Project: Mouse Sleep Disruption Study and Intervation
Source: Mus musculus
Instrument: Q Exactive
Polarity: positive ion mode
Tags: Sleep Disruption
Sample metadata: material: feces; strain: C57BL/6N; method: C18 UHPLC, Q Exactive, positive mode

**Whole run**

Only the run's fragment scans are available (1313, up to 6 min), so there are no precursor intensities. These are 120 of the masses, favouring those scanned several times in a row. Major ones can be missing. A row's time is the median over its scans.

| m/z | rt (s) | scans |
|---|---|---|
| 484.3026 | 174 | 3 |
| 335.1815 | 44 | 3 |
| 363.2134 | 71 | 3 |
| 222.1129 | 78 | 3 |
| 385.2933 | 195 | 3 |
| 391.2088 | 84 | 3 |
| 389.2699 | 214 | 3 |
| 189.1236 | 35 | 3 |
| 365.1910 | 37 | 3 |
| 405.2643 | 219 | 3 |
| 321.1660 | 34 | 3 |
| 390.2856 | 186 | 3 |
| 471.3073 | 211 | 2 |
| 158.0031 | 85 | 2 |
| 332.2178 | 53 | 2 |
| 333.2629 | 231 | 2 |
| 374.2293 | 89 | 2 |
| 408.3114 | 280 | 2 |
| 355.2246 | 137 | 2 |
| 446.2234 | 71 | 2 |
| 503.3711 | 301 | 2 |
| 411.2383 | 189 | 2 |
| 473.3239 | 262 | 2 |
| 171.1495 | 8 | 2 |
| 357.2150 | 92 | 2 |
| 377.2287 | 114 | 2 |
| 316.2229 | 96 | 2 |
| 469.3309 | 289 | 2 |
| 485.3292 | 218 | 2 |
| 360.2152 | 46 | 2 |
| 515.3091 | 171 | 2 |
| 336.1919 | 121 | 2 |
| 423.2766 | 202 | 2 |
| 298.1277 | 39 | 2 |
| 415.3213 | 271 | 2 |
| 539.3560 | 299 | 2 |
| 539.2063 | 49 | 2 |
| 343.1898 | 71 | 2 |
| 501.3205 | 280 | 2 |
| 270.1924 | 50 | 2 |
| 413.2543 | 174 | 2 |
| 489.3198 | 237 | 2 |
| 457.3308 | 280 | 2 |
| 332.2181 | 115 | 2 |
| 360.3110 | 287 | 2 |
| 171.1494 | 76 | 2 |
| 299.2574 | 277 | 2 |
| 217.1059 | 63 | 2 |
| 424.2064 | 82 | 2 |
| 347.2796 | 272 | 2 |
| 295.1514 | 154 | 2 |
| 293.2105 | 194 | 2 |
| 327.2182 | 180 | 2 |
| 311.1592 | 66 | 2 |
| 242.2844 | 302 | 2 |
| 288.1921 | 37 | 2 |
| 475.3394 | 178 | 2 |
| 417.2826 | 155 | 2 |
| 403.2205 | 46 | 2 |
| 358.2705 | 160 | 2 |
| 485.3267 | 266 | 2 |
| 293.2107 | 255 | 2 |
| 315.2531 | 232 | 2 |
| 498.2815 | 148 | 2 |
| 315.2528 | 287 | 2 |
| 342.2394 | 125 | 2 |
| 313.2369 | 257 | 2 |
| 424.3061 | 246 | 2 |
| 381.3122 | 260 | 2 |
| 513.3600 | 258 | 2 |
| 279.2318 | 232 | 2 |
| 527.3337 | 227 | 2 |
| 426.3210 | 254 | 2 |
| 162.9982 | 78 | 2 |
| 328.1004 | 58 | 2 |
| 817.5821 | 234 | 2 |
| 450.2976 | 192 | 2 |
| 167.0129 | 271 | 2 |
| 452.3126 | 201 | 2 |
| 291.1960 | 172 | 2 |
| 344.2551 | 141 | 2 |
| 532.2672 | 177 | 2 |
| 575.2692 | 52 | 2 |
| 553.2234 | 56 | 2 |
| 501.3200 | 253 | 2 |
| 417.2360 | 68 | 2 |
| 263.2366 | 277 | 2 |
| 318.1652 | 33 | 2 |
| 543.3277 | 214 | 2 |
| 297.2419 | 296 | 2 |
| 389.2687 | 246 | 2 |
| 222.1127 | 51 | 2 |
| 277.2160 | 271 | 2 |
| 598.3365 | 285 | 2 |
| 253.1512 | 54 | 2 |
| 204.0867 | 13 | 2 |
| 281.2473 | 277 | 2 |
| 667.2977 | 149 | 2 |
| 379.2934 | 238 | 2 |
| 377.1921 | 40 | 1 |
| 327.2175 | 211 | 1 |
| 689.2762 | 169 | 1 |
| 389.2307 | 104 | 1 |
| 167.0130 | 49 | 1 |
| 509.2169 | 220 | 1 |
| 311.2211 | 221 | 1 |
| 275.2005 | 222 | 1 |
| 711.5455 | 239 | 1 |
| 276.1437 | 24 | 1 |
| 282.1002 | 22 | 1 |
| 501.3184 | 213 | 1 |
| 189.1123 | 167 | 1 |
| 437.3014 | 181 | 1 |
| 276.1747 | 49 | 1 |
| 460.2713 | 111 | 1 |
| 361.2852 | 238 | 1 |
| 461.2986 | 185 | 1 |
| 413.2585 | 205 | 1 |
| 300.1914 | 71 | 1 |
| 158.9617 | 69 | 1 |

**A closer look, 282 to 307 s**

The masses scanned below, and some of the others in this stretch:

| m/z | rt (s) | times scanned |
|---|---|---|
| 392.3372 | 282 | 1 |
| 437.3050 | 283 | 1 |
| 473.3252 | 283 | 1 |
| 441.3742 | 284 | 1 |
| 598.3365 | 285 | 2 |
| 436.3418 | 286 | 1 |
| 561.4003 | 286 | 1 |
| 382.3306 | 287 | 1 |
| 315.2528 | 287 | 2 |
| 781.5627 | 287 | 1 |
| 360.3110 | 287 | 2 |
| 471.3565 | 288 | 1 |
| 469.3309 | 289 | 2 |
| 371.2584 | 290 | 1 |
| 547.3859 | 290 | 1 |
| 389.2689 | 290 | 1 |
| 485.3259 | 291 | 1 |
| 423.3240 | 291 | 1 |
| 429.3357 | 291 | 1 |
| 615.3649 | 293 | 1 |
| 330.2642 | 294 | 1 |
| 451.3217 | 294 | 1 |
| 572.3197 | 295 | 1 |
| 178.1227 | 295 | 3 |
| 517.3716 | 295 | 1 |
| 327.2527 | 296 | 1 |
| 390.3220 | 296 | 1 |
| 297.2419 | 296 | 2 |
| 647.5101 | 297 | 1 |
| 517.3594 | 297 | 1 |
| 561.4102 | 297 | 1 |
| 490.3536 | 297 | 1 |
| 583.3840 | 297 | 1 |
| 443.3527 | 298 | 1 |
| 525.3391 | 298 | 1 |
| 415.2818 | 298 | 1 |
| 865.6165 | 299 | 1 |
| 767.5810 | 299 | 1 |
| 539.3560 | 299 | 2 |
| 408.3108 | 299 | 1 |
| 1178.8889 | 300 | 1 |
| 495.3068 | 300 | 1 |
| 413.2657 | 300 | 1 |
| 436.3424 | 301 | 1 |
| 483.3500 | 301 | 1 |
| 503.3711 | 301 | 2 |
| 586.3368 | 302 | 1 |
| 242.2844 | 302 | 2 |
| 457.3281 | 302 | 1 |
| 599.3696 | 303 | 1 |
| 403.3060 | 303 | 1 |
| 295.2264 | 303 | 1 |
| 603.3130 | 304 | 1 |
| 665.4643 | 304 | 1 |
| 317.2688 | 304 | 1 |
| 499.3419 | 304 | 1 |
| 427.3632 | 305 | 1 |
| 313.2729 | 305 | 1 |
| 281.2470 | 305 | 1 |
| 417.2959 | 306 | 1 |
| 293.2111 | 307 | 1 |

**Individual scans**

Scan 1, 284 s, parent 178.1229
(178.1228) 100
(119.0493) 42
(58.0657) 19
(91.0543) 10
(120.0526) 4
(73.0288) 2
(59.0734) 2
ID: The ion is C11H16NO+. (p = 1.00). Class: Benzene and substituted derivatives.
Ranked candidates for C11H16NO [M]+:
(3-formylphenyl)methyl-trimethylazanium, C[N+](C)(C)Cc1cccc(C=O)c1, p=34%
(2-formylphenyl)methyl-trimethylazanium, C[N+](C)(C)Cc1ccccc1C=O, p=27%
trimethyl(phenacyl)azanium, C[N+](C)(C)CC(=O)c1ccccc1, p=16%
(4-formylphenyl)methyl-trimethylazanium, C[N+](C)(C)Cc1ccc(C=O)cc1, p=4%
other, p=19%
Annotated peaks:
58.0657 C3H8N+
91.0543 C7H7+ (loss of C4H9NO)
119.0493 C8H7O+ (loss of C3H9N)
178.1228 C11H16NO+ precursor

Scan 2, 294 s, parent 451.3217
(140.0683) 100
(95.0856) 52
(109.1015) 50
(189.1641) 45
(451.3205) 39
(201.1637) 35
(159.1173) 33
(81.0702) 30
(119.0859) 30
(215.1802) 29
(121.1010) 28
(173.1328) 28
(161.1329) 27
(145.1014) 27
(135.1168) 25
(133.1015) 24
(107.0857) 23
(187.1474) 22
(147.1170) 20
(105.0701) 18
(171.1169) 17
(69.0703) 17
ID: The ion is C30H43O3+. (p = 1.00).
Annotated peaks:
69.0703 C5H9+
81.0702 C6H9+
95.0856 C7H11+
105.0701 C8H9+
107.0857 C8H11+
109.1015 C8H13+
119.0859 C9H11+
121.1010 C9H13+
133.1015 C10H13+
135.1168 C10H15+
145.1014 C11H13+
147.1170 C11H15+
159.1173 C12H15+
161.1329 C12H17+
171.1169 C13H15+
173.1328 C13H17+
187.1474 C14H19+
189.1641 C14H21+
201.1637 C15H21+
215.1802 C16H23+
451.3205 C30H43O3+ precursor

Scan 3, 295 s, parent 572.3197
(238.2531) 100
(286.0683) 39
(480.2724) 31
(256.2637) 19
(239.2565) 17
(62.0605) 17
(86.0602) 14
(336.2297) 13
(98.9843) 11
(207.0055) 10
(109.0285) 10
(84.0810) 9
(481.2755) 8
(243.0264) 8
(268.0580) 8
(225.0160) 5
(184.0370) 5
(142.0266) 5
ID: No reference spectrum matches. Ranked ion formulas (unconfirmed): C25H51NO11P+ 0.69; C30H47NNaO8+ 0.13. Top candidate: [M+H]+ of C25H50NO11P. If C25H51NO11P+: fragment formulas: 480.2724 C22H43NO8P+, 336.2297 C16H35NO4P+, 286.0683 C8H17NO8P+, 268.0580 C8H15NO7P+, 256.2637 C16H34NO+, 243.0264 C6H12O8P+, 238.2531 C16H32N+, 225.0160 C6H10O7P+, 207.0055 C6H8O6P+, 184.0370 C4H11NO5P+, 142.0266 C2H9NO4P+, 109.0285 C6H5O2+, 98.9843 H4O4P+, 86.0602 C4H8NO+, 84.0810 C5H10N+, 62.0605 C2H8NO+.

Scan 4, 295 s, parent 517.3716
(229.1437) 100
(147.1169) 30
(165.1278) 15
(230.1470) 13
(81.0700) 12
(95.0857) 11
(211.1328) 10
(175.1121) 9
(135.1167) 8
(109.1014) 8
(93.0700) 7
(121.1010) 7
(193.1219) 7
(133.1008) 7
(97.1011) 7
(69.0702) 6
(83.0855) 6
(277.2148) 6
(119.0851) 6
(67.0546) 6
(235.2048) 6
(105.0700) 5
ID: Ion C28H53O8+, likely [M+H]+ of C28H52O8; structure open. (p = 0.80).
Annotated peaks:
67.0546 C5H7+
69.0702 C5H9+
81.0700 C6H9+
83.0855 C6H11+
93.0700 C7H9+
95.0857 C7H11+
97.1011 C7H13+
105.0700 C8H9+
109.1014 C8H13+
119.0851 C9H11+
121.1010 C9H13+
133.1008 C10H13+
135.1167 C10H15+
147.1169 C11H15+
165.1278 C11H17O+
175.1121 C12H15O+
193.1219 C12H17O2+
211.1328 C12H19O3+
229.1437 C12H21O4+
235.2048 C16H27O+
277.2148 C18H29O2+

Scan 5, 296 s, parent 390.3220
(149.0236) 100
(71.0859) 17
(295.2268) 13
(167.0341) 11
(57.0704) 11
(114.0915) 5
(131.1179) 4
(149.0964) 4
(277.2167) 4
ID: The ion is C21H44NO5+. A better scan would help confirm this.

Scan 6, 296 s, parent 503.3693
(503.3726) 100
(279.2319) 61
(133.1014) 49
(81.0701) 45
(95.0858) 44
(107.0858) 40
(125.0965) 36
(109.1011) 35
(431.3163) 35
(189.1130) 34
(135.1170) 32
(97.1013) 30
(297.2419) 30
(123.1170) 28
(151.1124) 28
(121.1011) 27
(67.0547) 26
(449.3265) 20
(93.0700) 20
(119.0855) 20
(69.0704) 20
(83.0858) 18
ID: The ion is C31H51O5+. A better scan would help confirm this. (p = 0.93).
Annotated peaks:
67.0547 C5H7+
69.0704 C5H9+
81.0701 C6H9+
83.0858 C6H11+
93.0700 C7H9+
95.0858 C7H11+
97.1013 C7H13+
107.0858 C8H11+
109.1011 C8H13+
119.0855 C9H11+
121.1011 C9H13+
123.1170 C9H15+
125.0965 C8H13O+
133.1014 C10H13+
135.1170 C10H15+
151.1124 C10H15O+
189.1130 C9H17O4+
279.2319 C18H31O2+
297.2419 C18H33O3+
431.3163 C27H43O4+ (loss of C4H8O)
449.3265 C27H45O5+ (loss of C4H6)
503.3726 C31H51O5+ precursor

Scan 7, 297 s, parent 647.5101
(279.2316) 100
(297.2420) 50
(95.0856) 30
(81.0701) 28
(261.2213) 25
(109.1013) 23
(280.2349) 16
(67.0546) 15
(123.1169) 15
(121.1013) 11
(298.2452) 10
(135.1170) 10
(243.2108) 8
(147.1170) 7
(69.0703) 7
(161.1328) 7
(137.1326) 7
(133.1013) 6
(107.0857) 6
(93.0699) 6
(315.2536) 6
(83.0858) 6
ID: Best ion formula, uncertain: C36H71O9+. Another ion of the same compound would help confirm this. (p = 0.80).
Annotated peaks:
67.0546 C5H7+
69.0703 C5H9+
81.0701 C6H9+
83.0858 C6H11+
93.0699 C7H9+
95.0856 C7H11+
107.0857 C8H11+
109.1013 C8H13+
121.1013 C9H13+
123.1169 C9H15+
133.1013 C10H13+
135.1170 C10H15+
137.1326 C10H17+
147.1170 C11H15+
161.1328 C12H17+
243.2108 C18H27+
261.2213 C18H29O+
279.2316 C18H31O2+
297.2420 C18H33O3+
315.2536 C18H35O4+

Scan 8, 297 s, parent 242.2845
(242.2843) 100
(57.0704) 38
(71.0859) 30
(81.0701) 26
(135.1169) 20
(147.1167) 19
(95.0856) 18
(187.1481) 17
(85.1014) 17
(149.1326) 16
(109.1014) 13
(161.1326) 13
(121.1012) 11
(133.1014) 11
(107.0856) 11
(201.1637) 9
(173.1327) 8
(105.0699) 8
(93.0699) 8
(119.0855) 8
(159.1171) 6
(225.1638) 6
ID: Best ion formula, uncertain: C16H36N+. A better scan would help confirm this.

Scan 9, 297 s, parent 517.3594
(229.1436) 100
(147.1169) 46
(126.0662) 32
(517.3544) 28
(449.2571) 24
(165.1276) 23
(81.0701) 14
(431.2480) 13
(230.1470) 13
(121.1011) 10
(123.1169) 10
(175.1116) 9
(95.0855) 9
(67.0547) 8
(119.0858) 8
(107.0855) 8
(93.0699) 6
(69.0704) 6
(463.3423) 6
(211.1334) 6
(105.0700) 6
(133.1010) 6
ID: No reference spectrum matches. Formula: undetermined. Low-mass fragments fit 147.1169 C11H15+, 133.1010 C10H13+, 123.1169 C9H15+, 121.1011 C9H13+, 119.0858 C9H11+, 107.0855 C8H11+, 105.0700 C8H9+, 95.0855 C7H11+, 93.0699 C7H9+, 81.0701 C6H9+, 69.0704 C5H9+, 67.0547 C5H7+.

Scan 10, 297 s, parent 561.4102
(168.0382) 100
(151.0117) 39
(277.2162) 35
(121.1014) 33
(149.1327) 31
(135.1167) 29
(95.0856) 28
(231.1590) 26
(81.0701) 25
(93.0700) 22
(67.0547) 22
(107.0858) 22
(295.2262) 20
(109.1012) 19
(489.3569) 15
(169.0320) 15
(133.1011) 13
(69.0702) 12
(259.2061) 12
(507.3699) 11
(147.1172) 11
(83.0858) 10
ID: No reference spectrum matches. Formula: undetermined. Low-mass fragments fit 149.1327 C11H17+, 147.1172 C11H15+, 135.1167 C10H15+, 133.1011 C10H13+, 121.1014 C9H13+, 109.1012 C8H13+, 107.0858 C8H11+, 95.0856 C7H11+, 93.0700 C7H9+, 83.0858 C6H11+, 81.0701 C6H9+, 69.0702 C5H9+, 67.0547 C5H7+.

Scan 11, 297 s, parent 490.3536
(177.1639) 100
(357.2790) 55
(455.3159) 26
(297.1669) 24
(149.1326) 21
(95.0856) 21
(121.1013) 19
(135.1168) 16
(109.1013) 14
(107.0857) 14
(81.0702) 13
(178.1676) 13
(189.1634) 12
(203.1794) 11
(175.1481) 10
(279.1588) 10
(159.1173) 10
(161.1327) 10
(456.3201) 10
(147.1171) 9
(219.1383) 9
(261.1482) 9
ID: Ion C29H48NO5+, likely [M+NH4]+ of C29H44O5; structure open. (p = 0.86).
Annotated peaks:
81.0702 C6H9+
95.0856 C7H11+
107.0857 C8H11+
109.1013 C8H13+
121.1013 C9H13+
135.1168 C10H15+
147.1171 C11H15+
149.1326 C11H17+
159.1173 C12H15+
161.1327 C12H17+
175.1481 C13H19+
177.1639 C13H21+
189.1634 C14H21+
203.1794 C15H23+
219.1383 C14H19O2+
261.1482 C16H21O3+
279.1588 C16H23O4+
357.2790 C24H37O2+
455.3159 C29H43O4+ (loss of H2O + NH3)

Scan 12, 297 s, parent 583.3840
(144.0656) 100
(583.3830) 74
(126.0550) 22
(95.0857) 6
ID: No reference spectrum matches. Formula: undetermined. Low-mass fragments fit 144.0656 C6H10NO3+, 95.0857 C7H11+.

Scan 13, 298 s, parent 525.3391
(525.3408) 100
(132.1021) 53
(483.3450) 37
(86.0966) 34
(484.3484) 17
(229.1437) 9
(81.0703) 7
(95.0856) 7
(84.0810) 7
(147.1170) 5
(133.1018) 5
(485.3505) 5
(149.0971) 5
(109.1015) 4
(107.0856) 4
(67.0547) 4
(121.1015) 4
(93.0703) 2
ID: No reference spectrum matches. Formula: undetermined. Low-mass fragments fit 149.0971 C10H13O+, 147.1170 C11H15+, 133.1018 C10H13+, 121.1015 C9H13+, 109.1015 C8H13+, 107.0856 C8H11+, 95.0856 C7H11+, 86.0966 C5H12N+, 84.0810 C5H10N+, 81.0703 C6H9+, 67.0547 C5H7+. Commonly read as 86.0966 (leucine or isoleucine immonium), though other structures fit.

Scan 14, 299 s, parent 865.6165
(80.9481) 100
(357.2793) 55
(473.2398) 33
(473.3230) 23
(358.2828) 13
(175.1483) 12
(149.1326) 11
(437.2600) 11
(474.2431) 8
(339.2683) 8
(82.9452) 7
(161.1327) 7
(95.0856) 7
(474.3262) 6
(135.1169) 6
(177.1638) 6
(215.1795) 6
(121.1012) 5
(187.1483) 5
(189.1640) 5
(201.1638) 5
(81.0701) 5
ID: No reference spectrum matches. Formula: undetermined. Low-mass fragments fit 161.1327 C12H17+, 149.1326 C11H17+, 135.1169 C10H15+, 121.1012 C9H13+, 95.0856 C7H11+.

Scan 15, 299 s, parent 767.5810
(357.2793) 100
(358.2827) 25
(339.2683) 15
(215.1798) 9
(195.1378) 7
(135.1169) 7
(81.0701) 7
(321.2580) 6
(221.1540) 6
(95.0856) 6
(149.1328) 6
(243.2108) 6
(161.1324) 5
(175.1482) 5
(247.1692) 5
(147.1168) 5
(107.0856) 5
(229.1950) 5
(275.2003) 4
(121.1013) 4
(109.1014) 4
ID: [M+H]+ of C48H78O7; a weak lead is CC(CCC(=O)OC1CCC2(C)C(CCC3C2CC(O)C2(C)C(C(C)CCC(=O)O)CCC32)C1)C1CCC2C3CCC4CC(O)CCC4(C)C3CC(O)C12C or something close to it. (p = 0.51). Class: Steroids and steroid derivatives.
Annotated peaks:
81.0701 C6H9+
95.0856 C7H11+
107.0856 C8H11+
109.1014 C8H13+
121.1013 C9H13+
135.1169 C10H15+
147.1168 C11H15+
149.1328 C11H17+
161.1324 C12H17+
175.1482 C13H19+
195.1378 C12H19O2+
215.1798 C16H23+
221.1540 C14H21O2+
229.1950 C17H25+
243.2108 C18H27+
247.1692 C16H23O2+
275.2003 C18H27O2+
321.2580 C24H33+
339.2683 C24H35O+
357.2793 C24H37O2+

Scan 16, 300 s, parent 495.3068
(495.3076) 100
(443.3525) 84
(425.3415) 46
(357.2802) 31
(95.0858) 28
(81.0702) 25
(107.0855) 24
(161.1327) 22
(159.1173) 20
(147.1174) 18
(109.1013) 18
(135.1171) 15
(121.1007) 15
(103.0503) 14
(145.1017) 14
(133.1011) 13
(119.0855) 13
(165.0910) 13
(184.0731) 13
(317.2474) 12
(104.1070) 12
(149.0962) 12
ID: Appears at about the same time as scan 11, and together they fit one molecule, C29H44O5, as [M+NH4]+ there and [M+Na]+ here. Going by this scan only: The ion is C24H48O8P+. (p = 0.95). Class: Glycerophospholipids. A better scan would help confirm this.
Annotated peaks:
81.0702 C6H9+
95.0858 C7H11+
107.0855 C8H11+
109.1013 C8H13+
119.0855 C9H11+
121.1007 C9H13+
133.1011 C10H13+
135.1171 C10H15+
145.1017 C11H13+
147.1174 C11H15+
149.0962 C10H13O+
159.1173 C12H15+
161.1327 C12H17+
165.0910 C10H13O2+
317.2474 C21H33O2+
495.3076 C24H48O8P+ precursor

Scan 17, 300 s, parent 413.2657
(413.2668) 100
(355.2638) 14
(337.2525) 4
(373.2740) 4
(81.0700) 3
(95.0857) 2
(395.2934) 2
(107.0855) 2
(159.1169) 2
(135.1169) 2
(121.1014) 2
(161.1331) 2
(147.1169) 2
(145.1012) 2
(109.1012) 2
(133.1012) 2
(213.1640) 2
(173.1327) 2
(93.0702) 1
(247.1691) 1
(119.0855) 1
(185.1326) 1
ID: Ion C24H38NaO4+, likely [M+Na]+ of C24H38O4; structure open. (p = 0.98). Class: Steroids and steroid derivatives.
Ranked candidates for C24H38O4 [M+Na]+:
Apocholic acid, CC(CCC(=O)O)C1CCC2=C3CCC4CC(O)CCC4(C)C3CC(O)C21C, p=21%
3a,7k-chenodeoxy-cholic-acid, CC(CCC(=O)O)C1CCC2C3C(=O)CC4CC(O)CCC4(C)C3CCC12C, p=19%
6beta-Hydroxy-3-oxo-5beta-cholan-24-oic Acid, CC(CCC(=O)O)C1CCC2C3CC(O)C4CC(=O)CCC4(C)C3CCC12C, p=6%
3beta-Hydroxy-11-oxo-5beta-cholan-24-oic Acid, CC(CCC(=O)O)C1CCC2C3CCC4CC(O)CCC4(C)C3C(=O)CC12C, p=6%
other, p=48%
Annotated peaks:
81.0700 C6H9+
93.0702 C7H9+
95.0857 C7H11+
107.0855 C8H11+
109.1012 C8H13+
119.0855 C9H11+
121.1014 C9H13+
133.1012 C10H13+
135.1169 C10H15+
145.1012 C11H13+
147.1169 C11H15+
159.1169 C12H15+
161.1331 C12H17+
173.1327 C13H17+
185.1326 C14H17+
213.1640 C16H21+
247.1691 C16H23O2+
355.2638 C24H35O2+
413.2668 C24H38NaO4+ precursor

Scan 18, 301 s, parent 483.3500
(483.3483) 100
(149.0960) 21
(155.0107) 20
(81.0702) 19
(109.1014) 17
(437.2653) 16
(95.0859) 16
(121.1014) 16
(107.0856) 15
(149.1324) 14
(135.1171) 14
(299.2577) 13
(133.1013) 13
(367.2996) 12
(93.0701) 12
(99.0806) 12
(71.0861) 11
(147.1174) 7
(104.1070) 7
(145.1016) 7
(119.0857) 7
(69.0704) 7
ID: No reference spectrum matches. Formula: undetermined. Low-mass fragments fit 149.1324 C11H17+, 147.1174 C11H15+, 145.1016 C11H13+, 135.1171 C10H15+, 133.1013 C10H13+, 121.1014 C9H13+, 119.0857 C9H11+, 109.1014 C8H13+, 107.0856 C8H11+, 104.1070 C5H14NO+, 95.0859 C7H11+, 93.0701 C7H9+, 81.0702 C6H9+, 71.0861 C5H11+, 69.0704 C5H9+. Commonly read as 104.1070 (choline), though other structures fit.

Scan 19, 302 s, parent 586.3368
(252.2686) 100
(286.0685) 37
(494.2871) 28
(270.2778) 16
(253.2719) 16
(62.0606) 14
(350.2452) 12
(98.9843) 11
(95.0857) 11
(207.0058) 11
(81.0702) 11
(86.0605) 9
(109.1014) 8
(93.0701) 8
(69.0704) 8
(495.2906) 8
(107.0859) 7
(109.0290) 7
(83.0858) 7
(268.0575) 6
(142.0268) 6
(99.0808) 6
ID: Best ion formula, uncertain: C26H53NO11P+. A better scan would help confirm this. (p = 0.59).
Annotated peaks:
62.0606 C2H8NO+
69.0704 C5H9+
81.0702 C6H9+
83.0858 C6H11+
86.0605 C4H8NO+
93.0701 C7H9+
95.0857 C7H11+
98.9843 H4O4P+
99.0808 C6H11O+
107.0859 C8H11+
109.0290 C6H5O2+
109.1014 C8H13+
142.0268 C2H9NO4P+
207.0058 C6H8O6P+
252.2686 C17H34N+
268.0575 C8H15NO7P+
270.2778 C17H36NO+
286.0685 C8H17NO8P+
350.2452 C17H37NO4P+
494.2871 C23H45NO8P+ (loss of C3H8O3)

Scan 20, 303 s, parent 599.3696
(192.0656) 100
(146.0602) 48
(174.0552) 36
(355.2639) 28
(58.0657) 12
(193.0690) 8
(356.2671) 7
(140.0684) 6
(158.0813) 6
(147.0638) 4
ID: Best ion formula, uncertain: C34H51N2O7+. (p = 0.56).
Ranked candidates for C34H47NO7 [M+NH4]+:
CC(CCC(=O)O)C1CCC2C3C(O)CC4CC(OC(=O)CC5C(=O)Nc6ccccc65)CCC4(C)C3CC(O)C12C (in silico), p=17%
other, p=83%
Annotated peaks:
58.0657 C3H8N+
146.0602 C9H8NO+
158.0813 C7H12NO3+
174.0552 C10H8NO2+
192.0656 C10H10NO3+
355.2639 C24H35O2+

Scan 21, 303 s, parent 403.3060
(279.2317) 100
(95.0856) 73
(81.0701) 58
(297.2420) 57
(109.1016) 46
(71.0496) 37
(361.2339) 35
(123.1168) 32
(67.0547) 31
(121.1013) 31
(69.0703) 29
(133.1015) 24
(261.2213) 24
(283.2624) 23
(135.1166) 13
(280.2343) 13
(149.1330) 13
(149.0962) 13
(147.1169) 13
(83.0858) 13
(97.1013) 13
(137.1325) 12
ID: Ion C22H43O6+, likely [M+H]+ of C22H42O6; structure open. (p = 0.80).
Annotated peaks:
67.0547 C5H7+
69.0703 C5H9+
71.0496 C4H7O+
81.0701 C6H9+
83.0858 C6H11+
95.0856 C7H11+
97.1013 C7H13+
109.1016 C8H13+
121.1013 C9H13+
123.1168 C9H15+
133.1015 C10H13+
135.1166 C10H15+
137.1325 C10H17+
147.1169 C11H15+
149.0962 C10H13O+
149.1330 C11H17+
283.2624 C18H35O2+
297.2420 C18H33O3+

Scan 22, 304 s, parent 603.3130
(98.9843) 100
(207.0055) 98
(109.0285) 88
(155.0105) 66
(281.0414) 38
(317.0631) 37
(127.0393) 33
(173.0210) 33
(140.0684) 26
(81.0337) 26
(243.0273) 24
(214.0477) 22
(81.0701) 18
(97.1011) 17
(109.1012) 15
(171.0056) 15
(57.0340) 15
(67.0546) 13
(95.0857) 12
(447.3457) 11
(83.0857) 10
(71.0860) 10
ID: Best ion formula, uncertain: C26H52O13P+. (p = 0.54).
Annotated peaks:
57.0340 C3H5O+
67.0546 C5H7+
71.0860 C5H11+
81.0337 C5H5O+
81.0701 C6H9+
83.0857 C6H11+
95.0857 C7H11+
97.1011 C7H13+
98.9843 H4O4P+
109.0285 C6H5O2+
109.1012 C8H13+
127.0393 C6H7O3+
155.0105 C3H8O5P+
171.0056 C3H8O6P+
173.0210 C3H10O6P+
207.0055 C6H8O6P+
214.0477 C9H10O6+•
243.0273 C6H12O8P+
281.0414 C9H14O8P+
317.0631 C9H18O10P+

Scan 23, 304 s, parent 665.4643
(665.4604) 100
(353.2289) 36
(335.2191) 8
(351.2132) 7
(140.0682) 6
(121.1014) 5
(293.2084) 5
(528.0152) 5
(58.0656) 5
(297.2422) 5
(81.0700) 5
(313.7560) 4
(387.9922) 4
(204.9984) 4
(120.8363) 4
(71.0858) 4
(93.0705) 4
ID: Best ion formula, uncertain: C36H66NaO9+. A better scan would help confirm this. (p = 0.52).
Annotated peaks:
71.0858 C5H11+
81.0700 C6H9+
93.0705 C7H9+
121.1014 C9H13+
204.9984 C6H5O8+
293.2084 C16H30NaO3+
335.2191 C18H32NaO4+
665.4604 C36H66NaO9+ precursor

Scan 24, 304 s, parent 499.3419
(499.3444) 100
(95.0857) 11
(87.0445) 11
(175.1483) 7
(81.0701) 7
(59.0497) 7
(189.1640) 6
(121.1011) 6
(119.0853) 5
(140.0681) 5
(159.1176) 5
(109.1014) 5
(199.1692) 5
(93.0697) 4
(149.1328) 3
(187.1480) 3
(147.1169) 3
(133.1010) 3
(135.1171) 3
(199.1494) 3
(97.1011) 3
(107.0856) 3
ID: Best ion formula, uncertain: C31H47O5+. A better scan would help confirm this. (p = 0.77).
Annotated peaks:
59.0497 C3H7O+
81.0701 C6H9+
87.0445 C4H7O2+
93.0697 C7H9+
95.0857 C7H11+
97.1011 C7H13+
107.0856 C8H11+
109.1014 C8H13+
119.0853 C9H11+
121.1011 C9H13+
133.1010 C10H13+
135.1171 C10H15+
147.1169 C11H15+
149.1328 C11H17+
159.1176 C12H15+
175.1483 C13H19+
187.1480 C14H19+
189.1640 C14H21+
199.1494 C15H19+
199.1692 C12H23O2+
499.3444 C31H47O5+ precursor

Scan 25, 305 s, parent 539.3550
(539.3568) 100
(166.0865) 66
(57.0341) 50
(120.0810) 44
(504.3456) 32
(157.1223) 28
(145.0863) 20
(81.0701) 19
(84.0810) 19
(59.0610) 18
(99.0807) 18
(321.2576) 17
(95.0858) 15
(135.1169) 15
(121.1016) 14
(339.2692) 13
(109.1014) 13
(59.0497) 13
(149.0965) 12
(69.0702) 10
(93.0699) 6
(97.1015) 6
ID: Appears at about the same time as scan 4, and the two masses fit one molecule, C28H52O8, as [M+H]+ there and [M+Na]+ here. From this scan alone: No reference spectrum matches. Formula: undetermined. Low-mass fragments fit 149.0965 C10H13O+, 135.1169 C10H15+, 121.1016 C9H13+, 120.0810 C8H10N+, 109.1014 C8H13+, 97.1015 C7H13+, 95.0858 C7H11+, 93.0699 C7H9+, 84.0810 C5H10N+, 81.0701 C6H9+, 69.0702 C5H9+, 59.0610 C2H7N2+, 59.0497 C3H7O+, 57.0341 C3H5O+. Commonly read as 120.0810 (phenylalanine immonium), 84.0810 (lysine or pipecolate immonium), though other structures fit.

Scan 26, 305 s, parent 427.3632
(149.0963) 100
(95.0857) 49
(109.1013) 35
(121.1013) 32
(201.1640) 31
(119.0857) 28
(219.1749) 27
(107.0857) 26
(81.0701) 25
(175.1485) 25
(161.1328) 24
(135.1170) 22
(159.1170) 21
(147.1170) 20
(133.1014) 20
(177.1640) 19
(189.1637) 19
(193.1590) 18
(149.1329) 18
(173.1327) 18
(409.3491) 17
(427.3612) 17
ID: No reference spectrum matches. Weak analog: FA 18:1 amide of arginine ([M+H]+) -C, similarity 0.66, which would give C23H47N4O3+. Ranked ion formulas (unconfirmed): C23H47N4O3+ 0.71. Top candidate: [M+H]+ of C23H46N4O3. If C23H47N4O3+: peaks explained: 219.1749 C15H23O+, 201.1640 C15H21+, 193.1590 C13H21O+, 189.1637 C14H21+, 177.1640 C13H21+, 175.1485 C13H19+, 173.1327 C13H17+, 161.1328 C12H17+, 159.1170 C12H15+, 149.1329 C11H17+, 149.0963 C10H13O+, 147.1170 C11H15+, 135.1170 C10H15+, 133.1014 C10H13+, 121.1013 C9H13+, 119.0857 C9H11+, 109.1013 C8H13+, 107.0857 C8H11+, 95.0857 C7H11+, 81.0701 C6H9+.

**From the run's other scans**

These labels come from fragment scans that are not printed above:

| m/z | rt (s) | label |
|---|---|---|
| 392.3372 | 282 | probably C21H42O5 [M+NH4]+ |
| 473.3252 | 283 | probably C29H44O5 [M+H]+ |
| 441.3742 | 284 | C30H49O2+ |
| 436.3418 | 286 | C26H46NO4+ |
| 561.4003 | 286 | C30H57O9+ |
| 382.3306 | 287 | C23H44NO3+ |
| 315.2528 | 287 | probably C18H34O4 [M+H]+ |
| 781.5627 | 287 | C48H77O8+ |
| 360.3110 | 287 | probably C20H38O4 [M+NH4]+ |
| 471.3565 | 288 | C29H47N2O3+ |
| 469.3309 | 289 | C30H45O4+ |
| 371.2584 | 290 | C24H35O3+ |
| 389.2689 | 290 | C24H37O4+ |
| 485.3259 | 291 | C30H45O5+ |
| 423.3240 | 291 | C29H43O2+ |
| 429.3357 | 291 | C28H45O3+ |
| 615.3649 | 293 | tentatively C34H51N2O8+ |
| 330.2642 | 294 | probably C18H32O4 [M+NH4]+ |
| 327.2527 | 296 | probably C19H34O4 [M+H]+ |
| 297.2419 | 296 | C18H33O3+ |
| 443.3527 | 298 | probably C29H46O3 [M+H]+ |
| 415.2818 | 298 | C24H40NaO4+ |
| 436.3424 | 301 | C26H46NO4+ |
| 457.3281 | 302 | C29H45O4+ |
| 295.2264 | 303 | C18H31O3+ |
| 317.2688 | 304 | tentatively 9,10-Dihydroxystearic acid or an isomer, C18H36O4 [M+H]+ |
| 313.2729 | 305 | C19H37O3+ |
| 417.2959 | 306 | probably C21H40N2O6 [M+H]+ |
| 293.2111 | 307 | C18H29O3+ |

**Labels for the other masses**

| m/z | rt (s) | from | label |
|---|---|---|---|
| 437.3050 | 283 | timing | probably [M+H-2H2O]+ of the molecule that gives 473.3252 (C29H44O5) |
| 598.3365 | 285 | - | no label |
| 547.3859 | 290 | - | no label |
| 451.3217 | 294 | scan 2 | C30H43O3+ |
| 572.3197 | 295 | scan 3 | no label |
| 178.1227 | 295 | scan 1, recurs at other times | C11H16NO+ (perhaps background, or a peak's tail) |
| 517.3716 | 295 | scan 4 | probably C28H52O8 [M+H]+ |
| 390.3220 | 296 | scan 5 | probably C21H44NO5+ |
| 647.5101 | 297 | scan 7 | tentatively C36H71O9+ |
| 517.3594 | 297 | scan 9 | no label |
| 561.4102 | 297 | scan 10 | no label |
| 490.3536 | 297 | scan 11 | probably C29H44O5 [M+NH4]+ |
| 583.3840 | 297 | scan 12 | no label |
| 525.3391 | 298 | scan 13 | no label |
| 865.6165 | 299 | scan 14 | no label |
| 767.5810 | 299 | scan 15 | tentatively CC(CCC(=O)OC1CCC2(C)C(CCC3C2CC(O)C2(C)C(C(C)CCC(=O)O)CCC32)C1)C1CCC2C3CCC4CC(O)CCC4(C)C3CC(O)C12C or an isomer, C48H78O7 [M+H]+ |
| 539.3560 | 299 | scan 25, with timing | probably [M+Na]+ of the molecule that gives 517.3716 (C28H52O8) |
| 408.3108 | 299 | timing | probably [M+NH4]+ of the molecule that gives 413.2657 (C24H38O4) |
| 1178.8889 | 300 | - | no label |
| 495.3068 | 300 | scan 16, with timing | probably C24H48O8P+, though it may just be [M+Na]+ of the molecule that gives 490.3536 (C29H44O5) |
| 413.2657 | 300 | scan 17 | probably C24H38O4 [M+Na]+ |
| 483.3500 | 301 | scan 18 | no label |
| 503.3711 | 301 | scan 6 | probably C31H51O5+ |
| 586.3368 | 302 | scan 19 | tentatively C26H53NO11P+ |
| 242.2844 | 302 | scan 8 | tentatively C16H36N+ |
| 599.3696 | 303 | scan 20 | tentatively C34H51N2O7+ |
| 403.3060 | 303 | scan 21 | probably C22H42O6 [M+H]+ |
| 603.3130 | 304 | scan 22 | tentatively C26H52O13P+ |
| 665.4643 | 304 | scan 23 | tentatively C36H66NaO9+ |
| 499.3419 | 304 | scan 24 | tentatively C31H47O5+ |
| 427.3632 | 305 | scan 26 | no label |
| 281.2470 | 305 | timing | probably [M+H-2H2O]+ of the molecule that gives 317.2688 (tentatively 9,10-Dihydroxystearic acid or an isomer) |

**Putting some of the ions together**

- At 283 s, 2 masses probably come from one molecule, C29H44O5: 473.3252 [M+H]+ and 437.3050 [M+H-2H2O]+.
- At 295 s, 2 masses probably come from one molecule, C28H52O8: 517.3716 [M+H]+ and 539.3560 [M+Na]+.
- At 300 s, 2 masses probably come from one molecule, C24H38O4: 413.2657 [M+Na]+ and 408.3108 [M+NH4]+.
- At 304 s, 2 masses probably come from one molecule, tentatively 9,10-Dihydroxystearic acid or an isomer (C18H36O4): 317.2688 [M+H]+ and 281.2470 [M+H-2H2O]+.